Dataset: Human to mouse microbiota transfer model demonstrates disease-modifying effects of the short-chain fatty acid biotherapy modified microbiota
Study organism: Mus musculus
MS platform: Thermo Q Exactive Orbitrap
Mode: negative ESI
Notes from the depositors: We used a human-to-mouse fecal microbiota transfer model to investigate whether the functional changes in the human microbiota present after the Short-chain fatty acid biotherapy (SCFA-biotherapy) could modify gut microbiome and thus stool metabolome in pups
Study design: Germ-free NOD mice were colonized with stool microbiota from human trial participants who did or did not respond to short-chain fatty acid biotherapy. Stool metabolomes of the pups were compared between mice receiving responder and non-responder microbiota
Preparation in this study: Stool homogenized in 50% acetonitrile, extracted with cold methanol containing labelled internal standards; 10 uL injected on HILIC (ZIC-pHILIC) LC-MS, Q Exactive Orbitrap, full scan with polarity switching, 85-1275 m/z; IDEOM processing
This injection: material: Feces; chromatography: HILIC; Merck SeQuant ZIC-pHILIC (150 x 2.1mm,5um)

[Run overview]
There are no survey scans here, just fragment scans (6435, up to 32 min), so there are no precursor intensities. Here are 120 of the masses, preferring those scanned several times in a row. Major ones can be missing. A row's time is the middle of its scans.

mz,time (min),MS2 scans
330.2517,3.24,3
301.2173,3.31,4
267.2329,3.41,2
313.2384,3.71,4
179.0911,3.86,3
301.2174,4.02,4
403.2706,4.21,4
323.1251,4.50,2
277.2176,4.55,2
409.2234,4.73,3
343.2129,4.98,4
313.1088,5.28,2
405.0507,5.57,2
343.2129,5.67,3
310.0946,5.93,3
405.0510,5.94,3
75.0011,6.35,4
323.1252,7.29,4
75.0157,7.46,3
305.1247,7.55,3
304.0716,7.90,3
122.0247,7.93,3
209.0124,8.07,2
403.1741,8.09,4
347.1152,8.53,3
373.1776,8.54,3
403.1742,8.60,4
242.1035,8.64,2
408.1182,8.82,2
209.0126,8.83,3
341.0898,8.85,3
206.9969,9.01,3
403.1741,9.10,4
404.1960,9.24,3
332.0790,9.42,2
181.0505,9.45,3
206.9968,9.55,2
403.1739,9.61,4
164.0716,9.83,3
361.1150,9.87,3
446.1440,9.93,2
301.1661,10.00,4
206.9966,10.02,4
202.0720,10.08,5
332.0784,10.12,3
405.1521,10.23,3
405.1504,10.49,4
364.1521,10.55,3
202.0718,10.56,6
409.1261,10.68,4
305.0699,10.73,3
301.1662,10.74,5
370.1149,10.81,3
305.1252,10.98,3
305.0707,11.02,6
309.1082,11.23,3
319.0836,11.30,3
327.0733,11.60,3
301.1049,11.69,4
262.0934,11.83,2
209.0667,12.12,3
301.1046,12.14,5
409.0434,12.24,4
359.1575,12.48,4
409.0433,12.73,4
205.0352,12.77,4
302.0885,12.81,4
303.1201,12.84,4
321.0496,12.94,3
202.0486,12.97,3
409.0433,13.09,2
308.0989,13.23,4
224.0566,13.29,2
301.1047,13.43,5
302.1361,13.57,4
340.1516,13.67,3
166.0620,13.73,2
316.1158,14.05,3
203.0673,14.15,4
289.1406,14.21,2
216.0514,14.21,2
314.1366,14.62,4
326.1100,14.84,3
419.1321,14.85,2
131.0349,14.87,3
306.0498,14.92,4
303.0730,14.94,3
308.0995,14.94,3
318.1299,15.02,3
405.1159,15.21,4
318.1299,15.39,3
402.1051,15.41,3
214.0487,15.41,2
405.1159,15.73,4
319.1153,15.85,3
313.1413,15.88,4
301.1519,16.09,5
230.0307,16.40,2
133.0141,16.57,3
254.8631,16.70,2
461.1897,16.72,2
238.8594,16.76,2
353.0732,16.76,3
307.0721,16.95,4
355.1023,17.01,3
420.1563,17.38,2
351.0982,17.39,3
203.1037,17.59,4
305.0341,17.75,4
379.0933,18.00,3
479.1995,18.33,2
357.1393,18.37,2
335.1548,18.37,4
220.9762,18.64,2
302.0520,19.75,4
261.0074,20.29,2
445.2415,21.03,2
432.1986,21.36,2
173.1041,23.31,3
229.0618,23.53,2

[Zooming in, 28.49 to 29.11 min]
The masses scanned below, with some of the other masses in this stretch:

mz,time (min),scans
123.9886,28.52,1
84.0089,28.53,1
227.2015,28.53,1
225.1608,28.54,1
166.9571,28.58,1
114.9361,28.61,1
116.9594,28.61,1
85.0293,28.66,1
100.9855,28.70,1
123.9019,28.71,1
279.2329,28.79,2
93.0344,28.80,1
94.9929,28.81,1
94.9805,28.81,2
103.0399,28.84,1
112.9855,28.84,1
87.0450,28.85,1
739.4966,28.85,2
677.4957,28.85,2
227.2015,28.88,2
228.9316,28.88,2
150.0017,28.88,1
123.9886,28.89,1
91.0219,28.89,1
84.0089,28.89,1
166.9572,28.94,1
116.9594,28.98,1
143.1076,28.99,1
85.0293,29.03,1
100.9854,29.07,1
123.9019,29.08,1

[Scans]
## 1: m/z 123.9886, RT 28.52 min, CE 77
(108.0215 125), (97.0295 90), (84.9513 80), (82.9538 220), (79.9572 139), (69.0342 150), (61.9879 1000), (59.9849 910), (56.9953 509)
No confident match or formula. The spectrum may be mixed.

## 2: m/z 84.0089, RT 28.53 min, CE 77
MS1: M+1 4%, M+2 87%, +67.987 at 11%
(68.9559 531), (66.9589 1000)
Tentative composition C3H2NO2-.

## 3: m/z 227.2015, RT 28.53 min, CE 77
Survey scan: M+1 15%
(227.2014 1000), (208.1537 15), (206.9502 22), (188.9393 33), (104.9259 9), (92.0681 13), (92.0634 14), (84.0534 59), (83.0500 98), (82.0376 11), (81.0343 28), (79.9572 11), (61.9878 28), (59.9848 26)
Ion formula C14H27O2-; adduct and structure open.

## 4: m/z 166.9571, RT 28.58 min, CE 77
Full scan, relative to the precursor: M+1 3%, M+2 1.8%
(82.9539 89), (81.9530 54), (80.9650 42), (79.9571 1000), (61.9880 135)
Reads as inorganic or metal-containing ion.

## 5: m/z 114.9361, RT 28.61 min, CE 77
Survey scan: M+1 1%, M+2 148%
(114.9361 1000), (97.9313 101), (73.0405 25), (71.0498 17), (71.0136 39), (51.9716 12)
Not annotated.

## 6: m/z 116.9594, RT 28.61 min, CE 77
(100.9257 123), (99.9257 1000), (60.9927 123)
Reads as inorganic or metal-containing ion. The spectrum may be mixed.

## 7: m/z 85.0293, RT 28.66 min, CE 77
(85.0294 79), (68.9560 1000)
Likely formula C4H6O2 ([M-H]-, ion C4H5O2-). The spectrum may be mixed.

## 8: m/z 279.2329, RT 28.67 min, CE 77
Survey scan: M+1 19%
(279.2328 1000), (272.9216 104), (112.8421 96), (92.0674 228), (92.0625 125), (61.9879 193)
Tentative composition C18H31O2-.

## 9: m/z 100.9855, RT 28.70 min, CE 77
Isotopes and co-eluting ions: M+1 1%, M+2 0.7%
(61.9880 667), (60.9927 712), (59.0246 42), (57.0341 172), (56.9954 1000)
Neutral losses: CO2 to 56.9954.

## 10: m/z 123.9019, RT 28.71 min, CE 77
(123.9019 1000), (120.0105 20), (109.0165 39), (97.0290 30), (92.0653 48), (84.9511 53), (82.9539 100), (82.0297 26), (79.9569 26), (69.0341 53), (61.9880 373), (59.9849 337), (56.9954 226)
Unassigned. The spectrum may be mixed.

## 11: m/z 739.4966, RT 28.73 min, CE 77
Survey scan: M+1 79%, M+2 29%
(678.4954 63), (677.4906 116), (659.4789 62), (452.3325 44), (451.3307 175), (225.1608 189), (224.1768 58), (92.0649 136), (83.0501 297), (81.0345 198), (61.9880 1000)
By mass alone: 83.0501 C5H7O-, 81.0345 C5H5O-.

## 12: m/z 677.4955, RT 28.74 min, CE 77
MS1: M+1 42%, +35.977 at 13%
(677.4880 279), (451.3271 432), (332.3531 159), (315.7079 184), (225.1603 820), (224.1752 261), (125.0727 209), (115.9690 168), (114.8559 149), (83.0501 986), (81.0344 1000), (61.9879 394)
Tentative composition C36H65N6O6-.
Peaks: m/z 81.0344 C5H5O-; m/z 83.0501 C5H7O-; m/z 125.0727 C6H9N2O-; m/z 224.1752 C10H20N6-•; m/z 225.1603 C12H21N2O2-; m/z 451.3271 C24H43N4O4-; m/z 677.4880 C36H65N6O6- precursor

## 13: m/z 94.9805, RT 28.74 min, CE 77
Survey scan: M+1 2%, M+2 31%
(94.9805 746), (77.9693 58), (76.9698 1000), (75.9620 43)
Reads as inorganic or metal-containing ion. A better scan would help confirm this.

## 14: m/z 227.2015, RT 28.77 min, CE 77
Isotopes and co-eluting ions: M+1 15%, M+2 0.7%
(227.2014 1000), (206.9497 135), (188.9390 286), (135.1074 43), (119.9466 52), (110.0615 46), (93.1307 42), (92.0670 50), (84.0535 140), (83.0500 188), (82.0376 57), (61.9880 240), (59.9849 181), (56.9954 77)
Tentative composition C14H27O2-.

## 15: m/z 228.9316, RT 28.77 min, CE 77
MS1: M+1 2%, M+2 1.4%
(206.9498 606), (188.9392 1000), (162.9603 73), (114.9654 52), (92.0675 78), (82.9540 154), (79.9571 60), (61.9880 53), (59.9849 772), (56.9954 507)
Reads as inorganic or metal-containing ion.

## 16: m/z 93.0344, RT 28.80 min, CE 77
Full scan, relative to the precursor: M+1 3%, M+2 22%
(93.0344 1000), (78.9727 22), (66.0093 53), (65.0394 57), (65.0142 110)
Likely formula C6H6O ([M-H]-, ion C6H5O-).

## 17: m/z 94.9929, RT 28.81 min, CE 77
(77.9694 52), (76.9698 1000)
Reads as inorganic or metal-containing ion. The spectrum may be mixed.

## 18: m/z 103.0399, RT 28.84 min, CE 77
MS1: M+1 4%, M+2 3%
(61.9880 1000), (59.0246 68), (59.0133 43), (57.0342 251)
Ion formula C4H7O3-; adduct and structure open. Some main peaks are unassigned, so the spectrum may be mixed.

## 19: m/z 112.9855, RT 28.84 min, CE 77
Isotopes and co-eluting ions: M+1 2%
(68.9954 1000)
[M-H]- of C2HF3O2; best candidate, uncertain: Trifluoroacetic acid, O=C(O)C(F)(F)F. Class: Carboxylic acids and derivatives.
Peaks: m/z 68.9954 CF3- (loss of CO2)
Chance of each structure for C2HF3O2 [M-H]-: Trifluoroacetic acid, O=C(O)C(F)(F)F (0.51); 2,2-difluoro-2-hydroxyacetyl fluoride, O=C(F)C(O)(F)F (0.10); 3,3,4-trifluorodioxetane, FC1OOC1(F)F (0.04); other (0.35)

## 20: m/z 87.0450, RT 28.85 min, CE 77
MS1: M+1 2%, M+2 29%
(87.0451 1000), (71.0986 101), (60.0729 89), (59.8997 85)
Tentative composition C4H7O2-.

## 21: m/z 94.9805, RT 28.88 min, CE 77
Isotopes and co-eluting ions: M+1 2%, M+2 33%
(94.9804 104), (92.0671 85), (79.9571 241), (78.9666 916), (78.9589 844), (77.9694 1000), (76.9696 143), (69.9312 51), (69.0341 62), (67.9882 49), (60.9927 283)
Reads as inorganic or metal-containing ion.

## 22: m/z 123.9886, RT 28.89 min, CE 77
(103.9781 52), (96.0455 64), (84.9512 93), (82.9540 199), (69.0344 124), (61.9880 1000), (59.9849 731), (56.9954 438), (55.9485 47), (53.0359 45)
Unknown. The spectrum may be mixed.

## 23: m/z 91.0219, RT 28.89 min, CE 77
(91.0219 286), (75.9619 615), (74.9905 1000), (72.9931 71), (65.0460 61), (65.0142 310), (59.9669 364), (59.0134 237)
Unassigned. The spectrum may be mixed.

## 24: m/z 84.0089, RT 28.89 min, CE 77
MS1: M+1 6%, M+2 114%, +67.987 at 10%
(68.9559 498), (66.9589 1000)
Tentative composition C3H2NO2-.

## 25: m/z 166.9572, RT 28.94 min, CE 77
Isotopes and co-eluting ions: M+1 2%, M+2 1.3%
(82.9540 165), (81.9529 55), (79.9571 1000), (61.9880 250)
Reads as inorganic or metal-containing ion.

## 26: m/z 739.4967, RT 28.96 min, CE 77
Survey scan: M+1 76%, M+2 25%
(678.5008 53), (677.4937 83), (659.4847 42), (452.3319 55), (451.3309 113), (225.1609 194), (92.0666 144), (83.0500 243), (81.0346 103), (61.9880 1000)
By mass alone: 83.0500 C5H7O-, 81.0346 C5H5O-.

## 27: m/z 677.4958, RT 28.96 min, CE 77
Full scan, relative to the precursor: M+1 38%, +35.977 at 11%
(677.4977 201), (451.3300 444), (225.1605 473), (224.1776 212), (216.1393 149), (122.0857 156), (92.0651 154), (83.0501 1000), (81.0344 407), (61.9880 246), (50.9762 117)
Tentative composition C36H65N6O6-.
Peaks: m/z 81.0344 C5H5O-; m/z 83.0501 C5H7O-; m/z 122.0857 C7H10N2-•; m/z 216.1393 C14H18NO-; m/z 225.1605 C12H21N2O2-; m/z 677.4977 C36H65N6O6- precursor

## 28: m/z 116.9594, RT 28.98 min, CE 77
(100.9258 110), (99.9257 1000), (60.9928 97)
Reads as inorganic or metal-containing ion. The spectrum may be mixed.

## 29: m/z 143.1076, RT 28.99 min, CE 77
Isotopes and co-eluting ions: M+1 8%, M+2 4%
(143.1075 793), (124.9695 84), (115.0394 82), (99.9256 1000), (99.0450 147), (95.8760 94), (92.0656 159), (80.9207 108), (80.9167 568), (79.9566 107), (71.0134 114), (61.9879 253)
Ion formula C8H15O2-; adduct and structure open. Some main peaks are unassigned, so the spectrum may be mixed.

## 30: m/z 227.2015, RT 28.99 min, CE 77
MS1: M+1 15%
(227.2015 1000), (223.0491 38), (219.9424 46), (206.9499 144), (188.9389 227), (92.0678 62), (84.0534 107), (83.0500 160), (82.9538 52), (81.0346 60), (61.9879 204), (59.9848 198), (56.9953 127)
Tentative composition C14H27O2-.

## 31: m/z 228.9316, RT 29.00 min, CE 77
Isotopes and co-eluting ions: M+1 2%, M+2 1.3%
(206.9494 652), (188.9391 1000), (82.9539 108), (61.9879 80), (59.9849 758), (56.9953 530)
Reads as inorganic or metal-containing ion.

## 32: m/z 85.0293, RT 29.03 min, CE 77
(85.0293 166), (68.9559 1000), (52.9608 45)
Likely formula C4H6O2 ([M-H]-, ion C4H5O2-). The spectrum may be mixed.

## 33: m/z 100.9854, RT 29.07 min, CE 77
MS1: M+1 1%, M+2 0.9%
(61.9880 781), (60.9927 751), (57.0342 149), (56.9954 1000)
Neutral losses: CO2 to 56.9954.

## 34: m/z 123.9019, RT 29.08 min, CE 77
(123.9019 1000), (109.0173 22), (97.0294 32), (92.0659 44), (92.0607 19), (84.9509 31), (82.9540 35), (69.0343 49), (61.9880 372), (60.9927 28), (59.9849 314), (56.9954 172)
No annotation. The spectrum may be mixed.

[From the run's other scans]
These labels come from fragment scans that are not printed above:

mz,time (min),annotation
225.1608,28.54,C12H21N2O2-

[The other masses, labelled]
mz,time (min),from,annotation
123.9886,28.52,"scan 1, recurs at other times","no label (perhaps background, or a peak's tail)"
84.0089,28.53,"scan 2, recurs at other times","tentatively C3H2NO2- (perhaps background, or a peak's tail)"
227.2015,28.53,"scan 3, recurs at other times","probably C14H27O2- (perhaps background, or a peak's tail)"
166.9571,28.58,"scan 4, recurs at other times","probably an inorganic or metal-containing ion (perhaps background, or a peak's tail)"
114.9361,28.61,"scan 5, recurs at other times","no label (perhaps background, or a peak's tail)"
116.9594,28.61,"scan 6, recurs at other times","probably an inorganic or metal-containing ion (perhaps background, or a peak's tail)"
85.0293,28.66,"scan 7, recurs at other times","probably C4H6O2 [M-H]- (the spectrum may be mixed) (perhaps background, or a peak's tail)"
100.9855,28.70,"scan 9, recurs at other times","no label (perhaps background, or a peak's tail)"
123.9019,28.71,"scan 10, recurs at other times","no label (perhaps background, or a peak's tail)"
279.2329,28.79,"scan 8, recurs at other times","tentatively C18H31O2- (perhaps background, or a peak's tail)"
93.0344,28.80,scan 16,probably C6H6O [M-H]-
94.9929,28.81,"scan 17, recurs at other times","probably an inorganic or metal-containing ion (perhaps background, or a peak's tail)"
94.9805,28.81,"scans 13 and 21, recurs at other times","probably an inorganic or metal-containing ion (perhaps background, or a peak's tail)"
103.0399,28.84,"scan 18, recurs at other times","probably C4H7O3- (the spectrum may be mixed) (perhaps background, or a peak's tail)"
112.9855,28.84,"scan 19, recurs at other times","tentatively Trifluoroacetic acid, C2HF3O2 [M-H]-, usually a lab contaminant (perhaps background, or a peak's tail)"
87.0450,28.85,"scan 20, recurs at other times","tentatively C4H7O2- (perhaps background, or a peak's tail)"
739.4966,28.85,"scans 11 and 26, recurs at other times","no label (perhaps background, or a peak's tail)"
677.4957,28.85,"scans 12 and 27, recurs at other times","tentatively C36H65N6O6- (perhaps background, or a peak's tail)"
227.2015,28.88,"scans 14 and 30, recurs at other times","tentatively C14H27O2- (perhaps background, or a peak's tail)"
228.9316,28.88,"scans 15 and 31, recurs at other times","probably an inorganic or metal-containing ion (perhaps background, or a peak's tail)"
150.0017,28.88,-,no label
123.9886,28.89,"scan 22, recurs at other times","no label (perhaps background, or a peak's tail)"
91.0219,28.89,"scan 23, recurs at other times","no label (perhaps background, or a peak's tail)"
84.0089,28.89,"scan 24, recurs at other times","tentatively C3H2NO2- (perhaps background, or a peak's tail)"
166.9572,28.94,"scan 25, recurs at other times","probably an inorganic or metal-containing ion (perhaps background, or a peak's tail)"
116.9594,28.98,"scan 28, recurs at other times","probably an inorganic or metal-containing ion (perhaps background, or a peak's tail)"
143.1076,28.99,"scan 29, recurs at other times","probably C8H15O2- (the spectrum may be mixed) (perhaps background, or a peak's tail)"
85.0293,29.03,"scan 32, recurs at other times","probably C4H6O2 [M-H]- (the spectrum may be mixed) (perhaps background, or a peak's tail)"
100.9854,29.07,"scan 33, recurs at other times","no label (perhaps background, or a peak's tail)"
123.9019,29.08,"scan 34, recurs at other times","no label (perhaps background, or a peak's tail)"